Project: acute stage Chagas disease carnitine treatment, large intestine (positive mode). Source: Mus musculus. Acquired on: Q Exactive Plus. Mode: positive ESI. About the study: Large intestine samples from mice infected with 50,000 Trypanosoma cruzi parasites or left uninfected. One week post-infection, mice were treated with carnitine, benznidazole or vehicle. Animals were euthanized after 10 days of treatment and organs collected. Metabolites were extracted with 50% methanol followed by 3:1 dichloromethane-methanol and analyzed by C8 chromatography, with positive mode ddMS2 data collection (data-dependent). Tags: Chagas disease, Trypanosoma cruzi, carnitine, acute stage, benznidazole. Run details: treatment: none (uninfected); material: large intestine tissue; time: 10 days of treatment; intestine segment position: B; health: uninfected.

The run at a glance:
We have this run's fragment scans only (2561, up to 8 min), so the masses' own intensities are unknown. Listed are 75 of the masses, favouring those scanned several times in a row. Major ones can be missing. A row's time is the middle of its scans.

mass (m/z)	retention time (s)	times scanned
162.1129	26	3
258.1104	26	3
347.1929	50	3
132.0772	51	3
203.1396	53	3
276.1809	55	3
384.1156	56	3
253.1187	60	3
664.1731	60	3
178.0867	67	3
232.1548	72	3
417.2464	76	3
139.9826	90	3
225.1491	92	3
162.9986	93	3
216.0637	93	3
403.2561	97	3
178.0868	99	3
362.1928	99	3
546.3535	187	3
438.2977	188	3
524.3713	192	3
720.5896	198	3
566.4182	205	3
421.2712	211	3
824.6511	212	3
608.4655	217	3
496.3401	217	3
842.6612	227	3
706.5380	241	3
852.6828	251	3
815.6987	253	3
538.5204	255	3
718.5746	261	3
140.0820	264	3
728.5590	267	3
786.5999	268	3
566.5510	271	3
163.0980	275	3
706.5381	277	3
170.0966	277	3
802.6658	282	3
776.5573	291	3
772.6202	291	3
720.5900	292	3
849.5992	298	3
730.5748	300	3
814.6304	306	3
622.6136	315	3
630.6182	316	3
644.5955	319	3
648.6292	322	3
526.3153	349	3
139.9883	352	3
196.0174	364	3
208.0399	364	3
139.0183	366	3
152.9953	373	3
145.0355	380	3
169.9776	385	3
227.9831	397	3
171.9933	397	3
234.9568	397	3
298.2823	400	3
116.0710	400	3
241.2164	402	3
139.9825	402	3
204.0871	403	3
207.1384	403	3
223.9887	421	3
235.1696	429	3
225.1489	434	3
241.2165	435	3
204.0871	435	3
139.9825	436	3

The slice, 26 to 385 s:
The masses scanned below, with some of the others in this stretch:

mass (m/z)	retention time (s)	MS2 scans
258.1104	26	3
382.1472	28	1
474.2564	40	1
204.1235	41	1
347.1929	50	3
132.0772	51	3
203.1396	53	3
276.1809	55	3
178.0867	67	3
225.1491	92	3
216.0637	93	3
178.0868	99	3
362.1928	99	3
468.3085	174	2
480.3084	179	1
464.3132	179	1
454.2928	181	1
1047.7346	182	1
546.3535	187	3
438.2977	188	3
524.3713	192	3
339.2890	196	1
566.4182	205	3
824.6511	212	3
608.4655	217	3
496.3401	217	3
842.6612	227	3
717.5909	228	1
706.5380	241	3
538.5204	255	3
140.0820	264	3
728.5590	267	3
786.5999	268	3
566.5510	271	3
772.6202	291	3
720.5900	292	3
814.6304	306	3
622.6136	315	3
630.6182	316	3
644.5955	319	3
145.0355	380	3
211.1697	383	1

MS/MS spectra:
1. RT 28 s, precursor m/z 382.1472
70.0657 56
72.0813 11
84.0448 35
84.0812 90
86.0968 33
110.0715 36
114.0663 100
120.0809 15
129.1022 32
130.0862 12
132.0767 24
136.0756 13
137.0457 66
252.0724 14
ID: Low-mass fragments fit 120.0809 C8H10N+, 114.0663 C4H8N3O+, 110.0715 C5H8N3+, 86.0968 C5H12N+, 84.0812 C5H10N+, 84.0448 C4H6NO+, 72.0813 C4H10N+, 70.0657 C4H8N+. Candidate ion formulas, none certain: C14H20N7O6+ 0.10.

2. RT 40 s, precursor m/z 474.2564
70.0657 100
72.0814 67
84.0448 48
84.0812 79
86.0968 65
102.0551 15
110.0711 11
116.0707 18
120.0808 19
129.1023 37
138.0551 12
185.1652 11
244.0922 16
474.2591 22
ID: Ion C20H36N5O8+, likely [M+H]+ of C20H35N5O8; structure open. Estimated probability 0.73.
Annotated peaks:
70.0657: C4H8N+
72.0814: C4H10N+
84.0448: C4H6NO+
84.0812: C5H10N+
86.0968: C5H12N+
102.0551: C4H8NO2+
110.0711: C5H8N3+
116.0707: C5H10NO2+
120.0808: C8H10N+
129.1023: C6H13N2O+
138.0551: C7H8NO2+
185.1652: C10H21N2O+
244.0922: C9H14N3O5+
474.2591: C20H36N5O8+ (precursor)

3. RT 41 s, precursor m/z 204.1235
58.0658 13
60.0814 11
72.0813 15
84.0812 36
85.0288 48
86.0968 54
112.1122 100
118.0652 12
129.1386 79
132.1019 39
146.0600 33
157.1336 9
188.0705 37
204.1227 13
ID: Ion formula C9H18NO4+; adduct and structure open. This scan alone may not settle the call. Estimated probability 0.98.
Annotated peaks:
58.0658: C3H8N+
60.0814: C3H10N+
72.0813: C4H10N+
84.0812: C5H10N+
85.0288: C4H5O2+
86.0968: C5H12N+
112.1122: C7H14N+
118.0652: C8H8N+
132.1019: C6H14NO2+
204.1227: C9H18NO4+ (precursor)

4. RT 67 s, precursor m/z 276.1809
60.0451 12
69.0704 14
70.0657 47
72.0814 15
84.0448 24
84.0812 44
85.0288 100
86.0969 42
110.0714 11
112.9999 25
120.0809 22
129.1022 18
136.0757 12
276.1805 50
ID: Level 3: CAR 6:0;O | C13H25NO5 | [M+H]+.
Annotated peaks:
60.0451: C2H6NO+
69.0704: C5H9+
70.0657: C4H8N+
72.0814: C4H10N+
84.0448: C4H6NO+
84.0812: C5H10N+
85.0288: C4H5O2+
86.0969: C5H12N+
120.0809: C8H10N+
136.0757: C8H10NO+
276.1805: C13H26NO5+ (precursor)

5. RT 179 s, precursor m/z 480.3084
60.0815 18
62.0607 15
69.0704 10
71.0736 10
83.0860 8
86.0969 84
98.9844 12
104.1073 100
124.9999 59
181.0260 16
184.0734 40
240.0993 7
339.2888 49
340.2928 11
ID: Ion formula C23H47NO7P+; adduct and structure open. Estimated probability 1.00. Class: Glycerophospholipids.
Annotated peaks:
60.0815: C3H10N+
62.0607: C2H8NO+
69.0704: C5H9+
83.0860: C6H11+
86.0969: C5H12N+
98.9844: H4O4P+
104.1073: C5H14NO+
124.9999: C2H6O4P+
181.0260: C5H10O5P+
184.0734: C5H15NO4P+
240.0993: C8H19NO5P+
339.2888: C21H39O3+

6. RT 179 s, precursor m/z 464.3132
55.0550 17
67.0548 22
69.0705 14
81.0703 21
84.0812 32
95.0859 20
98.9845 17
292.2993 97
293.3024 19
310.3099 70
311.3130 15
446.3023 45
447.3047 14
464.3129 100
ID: Ion formula C23H47NO6P+; adduct and structure open. Estimated probability 1.00. Class: Glycerophospholipids.
Annotated peaks:
55.0550: C4H7+
67.0548: C5H7+
69.0705: C5H9+
81.0703: C6H9+
84.0812: C5H10N+
95.0859: C7H11+
98.9845: H4O4P+
292.2993: C20H38N+
310.3099: C20H40NO+
446.3023: C23H45NO5P+
464.3129: C23H47NO6P+ (precursor)

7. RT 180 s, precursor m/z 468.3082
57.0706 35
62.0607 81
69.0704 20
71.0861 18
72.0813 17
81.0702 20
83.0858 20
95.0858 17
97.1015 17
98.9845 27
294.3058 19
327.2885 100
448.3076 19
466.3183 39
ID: Ion formula C22H47NO7P+; adduct and structure open. Estimated probability 1.00. Class: Glycerophospholipids.
Annotated peaks:
57.0706: C4H9+
62.0607: C2H8NO+
69.0704: C5H9+
71.0861: C5H11+
72.0813: C4H10N+
81.0702: C6H9+
83.0858: C6H11+
95.0858: C7H11+
97.1015: C7H13+
98.9845: H4O4P+
327.2885: C20H39O3+

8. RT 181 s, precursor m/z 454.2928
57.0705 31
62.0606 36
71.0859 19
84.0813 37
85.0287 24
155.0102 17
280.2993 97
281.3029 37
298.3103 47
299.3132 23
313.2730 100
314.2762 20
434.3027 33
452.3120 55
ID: Fragments are those of a lysophosphatidylethanolamine. Mass fits LPE 16:0, C21H44NO7P, as [M+H]+.
Annotated peaks:
57.0705: C4H9+
62.0606: C2H8NO+
71.0859: C5H11+
84.0813: C5H10N+
85.0287: C4H5O2+
155.0102: C3H8O5P+
280.2993: C19H38N+
298.3103: C19H40NO+
313.2730: C19H37O3+

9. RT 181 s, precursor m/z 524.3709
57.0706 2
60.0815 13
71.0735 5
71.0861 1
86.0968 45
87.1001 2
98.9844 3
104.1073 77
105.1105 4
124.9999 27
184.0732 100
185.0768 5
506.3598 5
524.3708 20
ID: lysophosphatidylcholine; LPC 18:0; C26H54NO7P; [M+H]+. The spectrum gives chain length, not branching or attachment site.
Annotated peaks:
60.0815: C3H10N+
86.0968: C5H12N+
104.1073: C5H14NO+
124.9999: C2H6O4P+
184.0732: C5H15NO4P+
506.3598: C26H53NO6P+
524.3708: C26H55NO7P+ (precursor)

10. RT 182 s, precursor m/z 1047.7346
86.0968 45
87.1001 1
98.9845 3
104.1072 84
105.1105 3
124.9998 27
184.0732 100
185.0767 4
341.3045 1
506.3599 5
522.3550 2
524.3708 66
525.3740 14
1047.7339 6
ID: Ion formula C52H109N2O14P2+; adduct and structure open. Estimated probability 0.99. Class: Glycerophospholipids.
Annotated peaks:
86.0968: C5H12N+
104.1072: C5H14NO+
124.9998: C2H6O4P+
184.0732: C5H15NO4P+
506.3599: C26H53NO6P+
1047.7339: C52H109N2O14P2+ (precursor)

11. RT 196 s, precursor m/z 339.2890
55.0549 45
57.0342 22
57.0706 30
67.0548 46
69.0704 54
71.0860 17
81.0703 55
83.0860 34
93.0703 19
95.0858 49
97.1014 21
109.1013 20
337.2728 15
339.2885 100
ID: Ion formula probably C19H40NaO3+. This ion alone may not settle the call. Estimated probability 0.82.
Annotated peaks:
55.0549: C4H7+
57.0342: C3H5O+
57.0706: C4H9+
67.0548: C5H7+
69.0704: C5H9+
71.0860: C5H11+
81.0703: C6H9+
83.0860: C6H11+
93.0703: C7H9+
95.0858: C7H11+
97.1014: C7H13+
109.1013: C8H13+
339.2885: C19H40NaO3+ (precursor)

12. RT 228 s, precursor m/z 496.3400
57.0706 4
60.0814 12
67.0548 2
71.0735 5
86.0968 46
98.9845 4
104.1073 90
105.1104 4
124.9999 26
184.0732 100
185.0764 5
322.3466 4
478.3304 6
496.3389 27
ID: lysophosphatidylcholine; LPC 16:0; C24H50NO7P; [M+H]+. The spectrum gives chain length, not branching or attachment site.
Annotated peaks:
57.0706: C4H9+
60.0814: C3H10N+
86.0968: C5H12N+
98.9845: H4O4P+
104.1073: C5H14NO+
124.9999: C2H6O4P+
184.0732: C5H15NO4P+
322.3466: C22H44N+
478.3304: C24H49NO6P+
496.3389: C24H51NO7P+ (precursor)

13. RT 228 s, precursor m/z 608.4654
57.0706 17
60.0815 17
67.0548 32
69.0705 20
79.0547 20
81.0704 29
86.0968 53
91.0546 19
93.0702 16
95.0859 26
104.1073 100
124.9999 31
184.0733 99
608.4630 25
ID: LPC 24:0, C32H66NO7P, [M+H]+; lysophosphatidylcholine by its class-specific fragments. Branching and the place of the chain on the backbone are not determined.
Annotated peaks:
57.0706: C4H9+
60.0815: C3H10N+
67.0548: C5H7+
69.0705: C5H9+
79.0547: C6H7+
81.0704: C6H9+
86.0968: C5H12N+
91.0546: C7H7+
93.0702: C7H9+
95.0859: C7H11+
104.1073: C5H14NO+
124.9999: C2H6O4P+
184.0733: C5H15NO4P+
608.4630: C32H67NO7P+ (precursor)

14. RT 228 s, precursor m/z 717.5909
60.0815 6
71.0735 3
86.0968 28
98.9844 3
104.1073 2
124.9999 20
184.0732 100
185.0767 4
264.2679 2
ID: [M+H]+ of SM 35:1;O2, C40H81N2O6P (rule-based lipid annotation). Only the total of carbons and double bonds is known.
Annotated peaks:
60.0815: C3H10N+
86.0968: C5H12N+
124.9999: C2H6O4P+
184.0732: C5H15NO4P+

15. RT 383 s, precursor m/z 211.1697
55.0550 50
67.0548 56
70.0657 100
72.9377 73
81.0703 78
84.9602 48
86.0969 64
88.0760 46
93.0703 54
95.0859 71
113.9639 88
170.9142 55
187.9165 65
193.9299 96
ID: Low-mass fragments fit 95.0859 C7H11+, 93.0703 C7H9+, 81.0703 C6H9+, 67.0548 C5H7+, 55.0550 C4H7+.

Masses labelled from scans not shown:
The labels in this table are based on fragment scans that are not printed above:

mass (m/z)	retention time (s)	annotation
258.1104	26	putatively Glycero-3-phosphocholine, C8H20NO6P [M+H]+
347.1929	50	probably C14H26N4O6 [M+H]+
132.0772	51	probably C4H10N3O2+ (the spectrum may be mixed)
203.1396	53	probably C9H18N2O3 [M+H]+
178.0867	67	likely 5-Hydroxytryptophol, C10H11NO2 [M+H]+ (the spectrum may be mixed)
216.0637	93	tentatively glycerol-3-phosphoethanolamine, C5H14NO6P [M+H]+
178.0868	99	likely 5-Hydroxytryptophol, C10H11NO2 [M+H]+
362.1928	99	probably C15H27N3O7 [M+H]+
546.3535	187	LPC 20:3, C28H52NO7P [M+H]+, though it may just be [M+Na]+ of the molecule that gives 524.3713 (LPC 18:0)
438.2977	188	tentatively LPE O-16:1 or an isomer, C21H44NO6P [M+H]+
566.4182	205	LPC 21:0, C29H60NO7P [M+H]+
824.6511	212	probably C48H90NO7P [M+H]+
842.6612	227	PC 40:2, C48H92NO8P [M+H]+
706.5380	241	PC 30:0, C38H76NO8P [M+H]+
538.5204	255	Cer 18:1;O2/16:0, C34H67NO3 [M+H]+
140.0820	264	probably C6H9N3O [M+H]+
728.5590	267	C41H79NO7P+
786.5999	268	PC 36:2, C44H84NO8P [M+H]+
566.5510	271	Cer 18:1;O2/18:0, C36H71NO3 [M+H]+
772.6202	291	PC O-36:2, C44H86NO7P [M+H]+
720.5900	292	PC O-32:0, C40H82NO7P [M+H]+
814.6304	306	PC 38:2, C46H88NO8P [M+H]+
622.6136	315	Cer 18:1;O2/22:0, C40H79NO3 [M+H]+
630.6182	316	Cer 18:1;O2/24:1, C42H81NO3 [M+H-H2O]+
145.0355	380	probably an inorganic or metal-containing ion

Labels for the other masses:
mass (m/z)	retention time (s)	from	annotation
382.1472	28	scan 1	unknown
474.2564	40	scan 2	probably C20H35N5O8 [M+H]+
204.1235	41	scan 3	probably C9H18NO4+
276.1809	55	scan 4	CAR 6:0;O, C13H25NO5 [M+H]+
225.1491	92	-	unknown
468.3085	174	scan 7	C22H47NO7P+
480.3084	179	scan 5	C23H47NO7P+
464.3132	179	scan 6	C23H47NO6P+
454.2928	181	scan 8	LPE 16:0, C21H44NO7P [M+H]+
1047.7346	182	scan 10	C52H109N2O14P2+
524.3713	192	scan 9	LPC 18:0, C26H54NO7P [M+H]+
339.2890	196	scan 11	tentatively C19H40NaO3+
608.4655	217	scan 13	LPC 24:0, C32H66NO7P [M+H]+
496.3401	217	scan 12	LPC 16:0, C24H50NO7P [M+H]+
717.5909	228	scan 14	SM 35:1;O2, C40H81N2O6P [M+H]+
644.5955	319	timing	probably [M+Na]+ of the molecule that gives 622.6136 (Cer 18:1;O2/22:0)
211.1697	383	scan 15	unknown

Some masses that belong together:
- At 315 s, 2 masses probably come from one molecule, Cer 18:1;O2/22:0 (C40H79NO3): 622.6136 [M+H]+ and 644.5955 [M+Na]+.